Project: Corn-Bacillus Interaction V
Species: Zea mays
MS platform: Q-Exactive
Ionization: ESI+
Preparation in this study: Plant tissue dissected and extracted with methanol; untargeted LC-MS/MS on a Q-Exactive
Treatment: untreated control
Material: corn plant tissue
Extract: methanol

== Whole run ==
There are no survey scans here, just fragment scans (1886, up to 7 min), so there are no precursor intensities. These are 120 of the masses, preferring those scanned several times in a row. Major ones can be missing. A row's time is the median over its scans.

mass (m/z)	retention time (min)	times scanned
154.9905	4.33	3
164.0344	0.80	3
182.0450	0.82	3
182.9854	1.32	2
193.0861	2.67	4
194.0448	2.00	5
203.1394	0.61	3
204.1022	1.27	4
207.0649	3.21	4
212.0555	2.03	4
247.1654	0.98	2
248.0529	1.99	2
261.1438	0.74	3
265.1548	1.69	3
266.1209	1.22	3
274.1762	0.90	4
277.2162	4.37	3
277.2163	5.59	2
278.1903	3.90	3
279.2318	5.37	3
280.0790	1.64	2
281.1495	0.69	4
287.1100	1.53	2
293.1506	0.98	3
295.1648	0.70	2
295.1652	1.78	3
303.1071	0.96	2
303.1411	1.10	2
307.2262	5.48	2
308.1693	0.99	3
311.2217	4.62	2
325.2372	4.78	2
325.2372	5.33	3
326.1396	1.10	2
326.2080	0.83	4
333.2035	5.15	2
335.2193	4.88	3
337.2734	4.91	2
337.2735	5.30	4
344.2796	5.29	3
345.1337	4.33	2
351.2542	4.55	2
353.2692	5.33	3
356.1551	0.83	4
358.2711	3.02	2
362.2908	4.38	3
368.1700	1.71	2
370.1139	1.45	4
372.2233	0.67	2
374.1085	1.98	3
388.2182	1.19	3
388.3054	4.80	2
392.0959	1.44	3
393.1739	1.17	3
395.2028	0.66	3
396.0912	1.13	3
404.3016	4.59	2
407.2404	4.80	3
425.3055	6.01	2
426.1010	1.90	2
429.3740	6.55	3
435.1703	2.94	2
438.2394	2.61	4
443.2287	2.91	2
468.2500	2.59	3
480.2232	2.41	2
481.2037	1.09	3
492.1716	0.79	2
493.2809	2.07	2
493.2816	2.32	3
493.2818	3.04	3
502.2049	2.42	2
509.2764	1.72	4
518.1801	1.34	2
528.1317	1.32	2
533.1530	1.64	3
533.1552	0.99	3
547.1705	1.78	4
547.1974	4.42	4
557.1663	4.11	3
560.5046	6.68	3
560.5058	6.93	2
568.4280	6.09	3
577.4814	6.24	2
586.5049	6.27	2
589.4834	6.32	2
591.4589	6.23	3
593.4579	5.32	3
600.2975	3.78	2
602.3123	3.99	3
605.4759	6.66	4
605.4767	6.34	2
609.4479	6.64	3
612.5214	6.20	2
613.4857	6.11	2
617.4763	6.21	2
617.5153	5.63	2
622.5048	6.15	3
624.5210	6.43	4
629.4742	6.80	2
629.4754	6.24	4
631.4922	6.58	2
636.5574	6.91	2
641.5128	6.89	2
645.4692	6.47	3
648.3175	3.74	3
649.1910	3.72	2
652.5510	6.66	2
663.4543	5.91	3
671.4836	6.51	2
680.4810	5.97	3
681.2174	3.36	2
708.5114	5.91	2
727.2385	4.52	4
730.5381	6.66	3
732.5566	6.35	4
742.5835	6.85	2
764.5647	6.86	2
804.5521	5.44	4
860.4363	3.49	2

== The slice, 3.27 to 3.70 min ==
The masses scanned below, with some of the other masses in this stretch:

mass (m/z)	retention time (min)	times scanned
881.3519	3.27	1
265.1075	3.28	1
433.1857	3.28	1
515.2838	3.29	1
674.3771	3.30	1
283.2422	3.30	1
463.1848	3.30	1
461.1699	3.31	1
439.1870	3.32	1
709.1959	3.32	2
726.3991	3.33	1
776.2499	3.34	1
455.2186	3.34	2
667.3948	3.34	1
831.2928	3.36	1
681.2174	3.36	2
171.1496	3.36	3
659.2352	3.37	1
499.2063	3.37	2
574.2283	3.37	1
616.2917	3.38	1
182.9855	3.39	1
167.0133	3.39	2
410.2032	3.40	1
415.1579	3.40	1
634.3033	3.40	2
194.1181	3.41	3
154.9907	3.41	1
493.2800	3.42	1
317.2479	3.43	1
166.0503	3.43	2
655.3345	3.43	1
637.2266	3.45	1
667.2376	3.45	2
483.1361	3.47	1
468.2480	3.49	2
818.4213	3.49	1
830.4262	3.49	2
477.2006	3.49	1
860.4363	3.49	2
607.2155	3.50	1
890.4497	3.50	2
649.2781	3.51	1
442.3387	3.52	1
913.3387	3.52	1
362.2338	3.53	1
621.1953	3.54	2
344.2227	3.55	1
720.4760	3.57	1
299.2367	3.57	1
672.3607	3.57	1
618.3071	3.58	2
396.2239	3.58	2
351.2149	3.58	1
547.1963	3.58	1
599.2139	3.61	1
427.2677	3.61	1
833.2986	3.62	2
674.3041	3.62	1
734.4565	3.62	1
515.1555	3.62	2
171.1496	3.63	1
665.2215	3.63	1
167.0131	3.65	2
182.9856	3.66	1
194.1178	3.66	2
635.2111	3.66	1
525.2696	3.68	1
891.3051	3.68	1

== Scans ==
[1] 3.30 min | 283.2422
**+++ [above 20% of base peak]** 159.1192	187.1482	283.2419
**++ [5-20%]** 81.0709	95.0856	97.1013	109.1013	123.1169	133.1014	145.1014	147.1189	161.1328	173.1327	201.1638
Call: Composition C21H31+; not identified further.
Assigned peaks:
  283.2419 C21H31+ (precursor)
  201.1638 C15H21+ loss of C6H10
  187.1482 C14H19+ loss of C7H12
  173.1327 C13H17+
  161.1328 C12H17+
  145.1014 C11H13+
  133.1014 C10H13+
  123.1169 C9H15+
  109.1013 C8H13+
  97.1013 C7H13+
  95.0856 C7H11+
  81.0709 C6H9+
Structure candidates for C21H34O2 [M+H-2H2O]+, most likely first:
  0.15 C=CC1CCC2C3C(O)CC4CC(O)CCC4(C)C3CCC12C
  0.09 C=CC1CCC2C3CCC4CC(O)CCC4(C)C3CC(O)C12C
  0.76 other

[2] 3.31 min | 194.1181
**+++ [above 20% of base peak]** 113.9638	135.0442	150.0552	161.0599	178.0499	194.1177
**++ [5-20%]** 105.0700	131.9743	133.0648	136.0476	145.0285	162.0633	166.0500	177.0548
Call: C11H16NO2+; most likely C11H15NO2 as [M+H]+. No structure assigned.

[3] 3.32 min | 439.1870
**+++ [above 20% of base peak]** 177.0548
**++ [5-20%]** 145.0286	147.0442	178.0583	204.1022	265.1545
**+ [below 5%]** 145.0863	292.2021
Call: C24H27N2O6+; most likely C24H26N2O6 as [M+H]+. No structure assigned. Another ion of the same compound would help confirm this.
Assigned peaks:
  265.1545 C14H21N2O3+
  204.1022 C12H14NO2+
  177.0548 C10H9O3+
  147.0442 C9H7O2+
  145.0286 C9H5O2+

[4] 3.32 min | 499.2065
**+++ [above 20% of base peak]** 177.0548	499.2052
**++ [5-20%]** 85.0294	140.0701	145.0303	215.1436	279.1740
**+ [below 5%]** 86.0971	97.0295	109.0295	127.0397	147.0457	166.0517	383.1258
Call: Tentative composition C24H32N2NaO8+. Another ion of the same compound would help confirm this.
Assigned peaks:
  499.2052 C24H32N2NaO8+ (precursor)
  279.1740 C20H23O+
  215.1436 C15H19O+
  177.0548 C10H9O3+
  166.0517 C11H6N2+•
  140.0701 C7H10NO2+
  127.0397 C6H7O3+
  109.0295 C6H5O2+
  97.0295 C5H5O2+
  86.0971 C5H12N+
  85.0294 C4H5O2+

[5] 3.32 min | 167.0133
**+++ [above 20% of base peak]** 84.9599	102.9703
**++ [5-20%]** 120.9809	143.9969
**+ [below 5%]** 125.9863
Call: Reads as inorganic or metal-containing ion.

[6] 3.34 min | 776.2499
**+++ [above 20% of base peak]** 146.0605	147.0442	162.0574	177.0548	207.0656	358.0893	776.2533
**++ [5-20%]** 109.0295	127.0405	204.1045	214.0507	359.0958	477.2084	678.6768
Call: Fragments with one fitting formula: 109.0295 C6H5O2+.

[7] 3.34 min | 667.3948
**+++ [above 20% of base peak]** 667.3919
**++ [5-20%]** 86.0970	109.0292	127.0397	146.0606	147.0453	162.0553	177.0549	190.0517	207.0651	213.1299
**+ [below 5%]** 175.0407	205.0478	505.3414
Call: Neutral losses: C6H10O5 to 505.3414. Fragments with one fitting formula: 127.0397 C6H7O3+, 109.0292 C6H5O2+, 86.0970 C5H12N+. Possible markers: 86.0970 (leucine or isoleucine immonium).

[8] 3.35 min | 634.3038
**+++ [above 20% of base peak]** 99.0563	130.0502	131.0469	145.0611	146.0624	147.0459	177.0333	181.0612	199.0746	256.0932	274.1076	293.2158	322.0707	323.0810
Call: Tentative composition C28H48N3O11S+. This scan alone may not settle the call.
Assigned peaks:
  293.2158 C15H33O3S+
  256.0932 C10H14N3O5+
  181.0612 C8H9N2O3+
  145.0611 C5H9N2O3+
  130.0502 C5H8NO3+
  99.0563 C4H7N2O+

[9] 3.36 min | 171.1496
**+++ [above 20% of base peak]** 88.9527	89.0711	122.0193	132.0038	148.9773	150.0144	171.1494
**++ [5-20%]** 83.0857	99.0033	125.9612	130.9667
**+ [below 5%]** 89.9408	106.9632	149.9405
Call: Tentative composition C9H19N2O+. This spectrum alone may not be enough to confirm it. Much of the strong signal is not assigned to this ion.

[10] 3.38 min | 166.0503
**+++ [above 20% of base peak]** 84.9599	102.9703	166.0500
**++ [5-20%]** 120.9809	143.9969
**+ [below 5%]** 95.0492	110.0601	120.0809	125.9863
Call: Likely calcium adduct ion: CaC2H12N3O3+.

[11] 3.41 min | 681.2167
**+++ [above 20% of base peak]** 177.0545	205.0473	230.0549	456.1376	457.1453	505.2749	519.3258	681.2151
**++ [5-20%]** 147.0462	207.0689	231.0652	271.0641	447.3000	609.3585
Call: C33H38NaO14+; most likely C33H38O14 as [M+Na]+. No structure assigned. This scan alone may not settle the call.
Assigned peaks:
  681.2151 C33H38NaO14+ (precursor)
  457.1453 C22H26NaO9+
  456.1376 C22H25NaO9+•
  231.0652 C13H11O4+
  230.0549 C11H11NaO4+•
  205.0473 C9H10NaO4+
  177.0545 C10H9O3+

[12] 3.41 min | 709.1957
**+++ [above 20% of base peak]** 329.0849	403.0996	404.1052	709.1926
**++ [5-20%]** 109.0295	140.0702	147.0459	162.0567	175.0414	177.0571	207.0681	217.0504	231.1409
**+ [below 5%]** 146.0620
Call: Tentative composition C30H38NaO18+.
Assigned peaks:
  709.1926 C30H38NaO18+ (precursor)
  403.0996 C18H20NaO9+
  329.0849 C12H18NaO9+
  217.0504 C12H9O4+

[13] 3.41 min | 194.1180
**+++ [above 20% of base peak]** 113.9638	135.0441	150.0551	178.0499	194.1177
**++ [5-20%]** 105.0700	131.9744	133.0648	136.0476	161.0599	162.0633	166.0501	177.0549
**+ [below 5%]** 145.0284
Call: C11H16NO2+; most likely C11H15NO2 as [M+H]+. No structure assigned.

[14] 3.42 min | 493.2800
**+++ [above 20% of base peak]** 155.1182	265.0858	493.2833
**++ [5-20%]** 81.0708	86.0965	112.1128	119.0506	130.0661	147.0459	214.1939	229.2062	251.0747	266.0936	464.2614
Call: Fragments with one fitting formula: 155.1182 C8H15N2O+, 130.0661 C9H8N+, 112.1128 C7H14N+, 86.0965 C5H12N+, 81.0708 C6H9+. Possible markers: 86.0965 (leucine or isoleucine immonium).

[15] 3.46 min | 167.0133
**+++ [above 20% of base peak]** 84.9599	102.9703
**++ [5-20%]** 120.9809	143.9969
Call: Reads as inorganic or metal-containing ion.

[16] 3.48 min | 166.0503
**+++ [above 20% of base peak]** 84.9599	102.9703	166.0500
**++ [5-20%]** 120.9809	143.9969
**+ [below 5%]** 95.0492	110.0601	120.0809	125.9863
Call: Likely calcium adduct ion: CaC2H12N3O3+.

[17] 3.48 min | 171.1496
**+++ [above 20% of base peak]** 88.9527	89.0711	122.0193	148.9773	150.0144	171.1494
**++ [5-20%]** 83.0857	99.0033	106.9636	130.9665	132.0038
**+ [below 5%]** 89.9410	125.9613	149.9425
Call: Tentative composition C9H19N2O+. This spectrum alone may not be enough to confirm it. Much of the strong signal is not assigned to this ion.

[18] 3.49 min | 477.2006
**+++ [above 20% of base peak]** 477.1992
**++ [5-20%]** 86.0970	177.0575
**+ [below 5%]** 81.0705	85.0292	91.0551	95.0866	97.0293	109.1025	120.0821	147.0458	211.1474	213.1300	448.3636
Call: C25H30N2NaO6+; most likely C25H30N2O6 as [M+Na]+. No structure assigned. Another ion of the same compound would help confirm this.
Assigned peaks:
  477.1992 C25H30N2NaO6+ (precursor)
  211.1474 C16H19+
  177.0575 C13H7N+•
  97.0293 C5H5O2+
  95.0866 C7H11+
  91.0551 C7H7+
  86.0970 C5H12N+
  85.0292 C4H5O2+
  81.0705 C6H9+

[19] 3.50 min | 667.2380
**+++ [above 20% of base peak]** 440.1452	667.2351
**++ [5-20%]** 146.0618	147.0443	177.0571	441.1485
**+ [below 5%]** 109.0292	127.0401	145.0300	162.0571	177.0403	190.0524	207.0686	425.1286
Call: C33H40NaO13+; most likely C33H40O13 as [M+Na]+. No structure assigned. Likely class: Furanoid lignans.
Assigned peaks:
  667.2351 C33H40NaO13+ (precursor)
  177.0403 C6H9O6+
  147.0443 C9H7O2+
  109.0292 C6H5O2+
Structure candidates for C33H40O13 [M+Na]+, most likely first:
  0.11 COc1cc(C(O)C(CO)Oc2c(OC)cc(C3OCC4C(c5cc(OC)c(O)c(OC)c5)OCC34)cc2OC)cc(OC)c1O
  0.03 COc1cc(C2OCC3C(c4cc(OC)c(OC(CO)C(O)c5ccc(OC)c(O)c5OC)c(OC)c4)OCC23)cc(OC)c1O
  0.86 other

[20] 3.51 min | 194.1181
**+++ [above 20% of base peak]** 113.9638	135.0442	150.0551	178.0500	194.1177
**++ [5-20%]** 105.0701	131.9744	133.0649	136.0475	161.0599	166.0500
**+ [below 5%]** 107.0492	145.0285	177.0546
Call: C11H16NO2+; most likely C11H15NO2 as [M+H]+. No structure assigned.
Assigned peaks:
  194.1177 C11H16NO2+ (precursor)
  150.0551 C8H8NO2+ loss of C3H8
  135.0442 C8H7O2+ loss of C3H9N
  133.0649 C9H9O+ loss of C2H7NO
  107.0492 C7H7O+ loss of C4H9NO
  105.0701 C8H9+ loss of C3H7NO2

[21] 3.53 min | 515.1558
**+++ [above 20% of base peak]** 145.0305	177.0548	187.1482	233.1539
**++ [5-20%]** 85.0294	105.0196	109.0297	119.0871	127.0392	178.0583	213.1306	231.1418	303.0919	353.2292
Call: C26H27O11+; most likely C26H26O11 as [M+H]+. No structure assigned.
Assigned peaks:
  233.1539 C15H21O2+
  187.1482 C14H19+
  177.0548 C10H9O3+
  127.0392 C6H7O3+
  85.0294 C4H5O2+

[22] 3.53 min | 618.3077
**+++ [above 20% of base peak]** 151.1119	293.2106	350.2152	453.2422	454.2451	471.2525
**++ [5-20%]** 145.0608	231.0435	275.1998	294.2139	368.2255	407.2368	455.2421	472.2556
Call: Tentative composition C28H48N3O10S+.
Assigned peaks:
  471.2525 C23H39N2O6S+
  368.2255 C20H34NO3S+
  350.2152 C20H32NO2S+
  293.2106 C18H29O3+
  275.1998 C18H27O2+
  151.1119 C10H15O+
  145.0608 C5H9N2O3+
Structure candidates for C28H47N3O10S [M+H]+, most likely first:
  0.13 CCCCCC(O)C(C=CC(=O)CCCCCCCC(=O)O)SCC(NC(=O)CCC(N)C(=O)O)C(=O)NCC(=O)O (in silico)
  0.87 other

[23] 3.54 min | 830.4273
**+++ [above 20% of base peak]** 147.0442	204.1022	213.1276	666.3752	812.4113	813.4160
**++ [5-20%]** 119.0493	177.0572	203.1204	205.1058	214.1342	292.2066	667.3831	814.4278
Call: Not annotated.

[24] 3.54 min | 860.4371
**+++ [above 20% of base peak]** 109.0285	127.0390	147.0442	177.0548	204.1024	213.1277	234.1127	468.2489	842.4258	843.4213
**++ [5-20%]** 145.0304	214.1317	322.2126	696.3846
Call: Neutral losses: H2O to 842.4258.

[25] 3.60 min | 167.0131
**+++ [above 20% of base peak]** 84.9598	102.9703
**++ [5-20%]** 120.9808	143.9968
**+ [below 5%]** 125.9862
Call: Reads as inorganic or metal-containing ion.

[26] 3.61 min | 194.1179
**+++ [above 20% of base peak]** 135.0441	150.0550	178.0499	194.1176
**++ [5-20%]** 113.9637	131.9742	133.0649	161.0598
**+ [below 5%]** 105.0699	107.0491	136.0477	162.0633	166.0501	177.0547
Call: C11H16NO2+; most likely C11H15NO2 as [M+H]+. No structure assigned.
Assigned peaks:
  194.1176 C11H16NO2+ (precursor)
  150.0550 C8H8NO2+ loss of C3H8
  135.0441 C8H7O2+ loss of C3H9N
  133.0649 C9H9O+ loss of C2H7NO
  107.0491 C7H7O+ loss of C4H9NO
  105.0699 C8H9+ loss of C3H7NO2

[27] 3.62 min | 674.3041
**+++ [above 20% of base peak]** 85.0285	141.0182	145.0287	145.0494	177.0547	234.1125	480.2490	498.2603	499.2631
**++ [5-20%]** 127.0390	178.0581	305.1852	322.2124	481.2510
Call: C37H44N3O9+; most likely C37H43N3O9 as [M+H]+. No structure assigned. This scan alone may not settle the call.
Assigned peaks:
  498.2603 C27H36N3O6+
  480.2490 C27H34N3O5+
  322.2124 C17H28N3O3+
  305.1852 C17H25N2O3+
  234.1125 C13H16NO3+
  177.0547 C10H9O3+
  145.0494 C6H9O4+
  145.0287 C9H5O2+
  141.0182 C6H5O4+
  127.0390 C6H7O3+
  85.0285 C4H5O2+
Structure candidates for C37H43N3O9 [M+H]+, most likely first:
  0.38 N(1),N(5),N(10)-triferuloyl spermidine, COc1cc(C=CC(=O)NCCCCN(CCCNC(=O)C=Cc2ccc(O)c(OC)c2)C(=O)C=Cc2ccc(O)c(OC)c2)ccc1O
  0.03 COc1cc(C=CC(=O)C(CCCNCCCN)N(C(=O)C=Cc2ccc(O)c(OC)c2)C(=O)C=Cc2ccc(O)c(OC)c2)ccc1O
  0.59 other

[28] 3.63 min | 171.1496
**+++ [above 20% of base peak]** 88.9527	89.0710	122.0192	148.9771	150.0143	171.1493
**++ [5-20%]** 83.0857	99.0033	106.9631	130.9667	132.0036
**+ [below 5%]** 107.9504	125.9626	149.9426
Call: Tentative composition C9H19N2O+. This spectrum alone may not be enough to confirm it. Much of the strong signal is not assigned to this ion.

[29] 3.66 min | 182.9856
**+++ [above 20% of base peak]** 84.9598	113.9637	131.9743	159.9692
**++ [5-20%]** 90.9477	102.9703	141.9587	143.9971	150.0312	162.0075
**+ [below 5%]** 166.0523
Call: Reads as inorganic or metal-containing ion.

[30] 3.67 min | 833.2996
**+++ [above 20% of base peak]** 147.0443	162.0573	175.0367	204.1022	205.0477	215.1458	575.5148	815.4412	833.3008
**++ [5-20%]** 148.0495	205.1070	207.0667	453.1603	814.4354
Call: C42H50NaO16+; most likely C42H50O16 as [M+Na]+. No structure assigned. This scan alone may not settle the call.
Assigned peaks:
  833.3008 C42H50NaO16+ (precursor)
  205.0477 C9H10NaO4+
  175.0367 C8H8NaO3+
  147.0443 C9H7O2+
Structure candidates for C42H50O16 [M+Na]+, most likely first:
  0.16 COc1cc(C(O)C(CO)Oc2c(OC)cc(C3OCC4C(c5cc(OC)c(OC(CO)C(O)c6ccc(O)c(OC)c6)c(OC)c5)OCC34)cc2OC)ccc1O
  0.04 COc1cc(C(O)C(CO)Oc2ccc(C(O)C(CO)Oc3c(OC)cc(C4OCC5C(c6cc(OC)c(O)c(OC)c6)OCC45)cc3OC)cc2OC)ccc1O
  0.03 COc1cc(C(O)C(CO)Oc2c(OC)cc(C(O)C(CO)Oc3c(OC)cc(C4Oc5c(OC)cc(C=CCO)cc5C4CO)cc3OC)cc2OC)ccc1O
  0.03 COc1cc(C(O)C(CO)Oc2c(OC)cc(C3OCC4C(c5cc(OC)c(OC(CO)C(O)c6cccc(O)c6OC)c(OC)c5)OCC34)cc2OC)ccc1O
  0.74 other

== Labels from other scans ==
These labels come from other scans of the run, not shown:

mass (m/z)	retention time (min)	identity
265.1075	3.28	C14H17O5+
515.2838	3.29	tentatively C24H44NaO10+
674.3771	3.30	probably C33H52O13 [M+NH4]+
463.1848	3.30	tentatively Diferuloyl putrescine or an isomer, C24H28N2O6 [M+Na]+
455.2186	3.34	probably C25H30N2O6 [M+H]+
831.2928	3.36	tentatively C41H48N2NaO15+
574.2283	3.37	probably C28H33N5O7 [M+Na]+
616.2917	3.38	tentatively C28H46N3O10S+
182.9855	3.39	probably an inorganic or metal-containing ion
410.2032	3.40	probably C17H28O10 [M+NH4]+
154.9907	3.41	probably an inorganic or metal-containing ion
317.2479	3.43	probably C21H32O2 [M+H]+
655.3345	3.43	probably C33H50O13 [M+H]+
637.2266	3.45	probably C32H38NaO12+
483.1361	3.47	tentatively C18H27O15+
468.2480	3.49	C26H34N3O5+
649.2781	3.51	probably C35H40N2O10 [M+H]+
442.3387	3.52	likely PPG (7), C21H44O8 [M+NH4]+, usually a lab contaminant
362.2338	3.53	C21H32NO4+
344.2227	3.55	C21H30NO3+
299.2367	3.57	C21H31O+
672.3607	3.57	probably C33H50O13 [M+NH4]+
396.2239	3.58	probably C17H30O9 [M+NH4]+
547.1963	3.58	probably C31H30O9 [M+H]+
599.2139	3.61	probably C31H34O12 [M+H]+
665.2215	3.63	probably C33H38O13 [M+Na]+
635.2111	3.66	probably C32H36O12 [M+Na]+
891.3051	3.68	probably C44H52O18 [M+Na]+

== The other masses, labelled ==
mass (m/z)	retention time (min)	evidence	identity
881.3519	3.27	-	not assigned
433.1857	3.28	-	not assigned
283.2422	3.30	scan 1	C21H31+
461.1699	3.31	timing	probably [M+Na]+ of the molecule that gives 439.1870 (C24H26N2O6)
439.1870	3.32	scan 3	probably C24H26N2O6 [M+H]+
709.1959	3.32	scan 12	tentatively C30H38NaO18+
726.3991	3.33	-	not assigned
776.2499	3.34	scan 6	not assigned
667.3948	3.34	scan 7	not assigned
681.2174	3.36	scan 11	probably C33H38O14 [M+Na]+
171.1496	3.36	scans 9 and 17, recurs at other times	tentatively C9H19N2O+ (the spectrum may be mixed) (perhaps background, or a peak's tail)
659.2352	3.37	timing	probably [M+H]+ of the molecule that gives 681.2174 (C33H38O14)
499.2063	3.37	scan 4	tentatively C24H32N2NaO8+
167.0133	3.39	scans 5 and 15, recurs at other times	probably an inorganic or metal-containing ion (perhaps background, or a peak's tail)
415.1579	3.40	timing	probably [M+Na]+ of the molecule that gives 410.2032 (C17H28O10)
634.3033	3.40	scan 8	tentatively C28H48N3O11S+
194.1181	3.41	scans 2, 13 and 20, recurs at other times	probably C11H15NO2 [M+H]+ (perhaps background, or a peak's tail)
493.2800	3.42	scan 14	not assigned
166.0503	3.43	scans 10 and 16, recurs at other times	probably a calcium adduct ion (perhaps background, or a peak's tail)
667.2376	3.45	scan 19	probably C33H40O13 [M+Na]+
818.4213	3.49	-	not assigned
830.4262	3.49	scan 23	not assigned
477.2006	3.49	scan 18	probably C25H30N2O6 [M+Na]+
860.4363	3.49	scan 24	not assigned
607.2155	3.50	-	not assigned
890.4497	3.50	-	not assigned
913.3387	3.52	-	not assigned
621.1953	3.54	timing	probably [M+Na]+ of the molecule that gives 599.2139 (C31H34O12)
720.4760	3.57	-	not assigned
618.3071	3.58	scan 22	tentatively C28H48N3O10S+
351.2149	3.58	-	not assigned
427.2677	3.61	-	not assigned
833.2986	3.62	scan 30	probably C42H50O16 [M+Na]+
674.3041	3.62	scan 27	probably C37H43N3O9 [M+H]+
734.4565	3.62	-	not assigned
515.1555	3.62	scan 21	probably C26H26O11 [M+H]+
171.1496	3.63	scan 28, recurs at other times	tentatively C9H19N2O+ (the spectrum may be mixed) (perhaps background, or a peak's tail)
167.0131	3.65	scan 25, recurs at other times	probably an inorganic or metal-containing ion (perhaps background, or a peak's tail)
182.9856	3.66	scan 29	probably an inorganic or metal-containing ion
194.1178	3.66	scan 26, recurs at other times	probably C11H15NO2 [M+H]+ (perhaps background, or a peak's tail)
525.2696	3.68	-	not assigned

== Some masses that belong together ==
- At 3.32 min, 2 masses probably come from one molecule, C24H26N2O6: 439.1870 [M+H]+ and 461.1699 [M+Na]+.
- At 3.36 min, 2 masses probably come from one molecule, C33H38O14: 681.2174 [M+Na]+ and 659.2352 [M+H]+.
- At 3.40 min, 2 masses probably come from one molecule, C17H28O10: 410.2032 [M+NH4]+ and 415.1579 [M+Na]+.
- At 3.61 min, 2 masses probably come from one molecule, C31H34O12: 599.2139 [M+H]+ and 621.1953 [M+Na]+.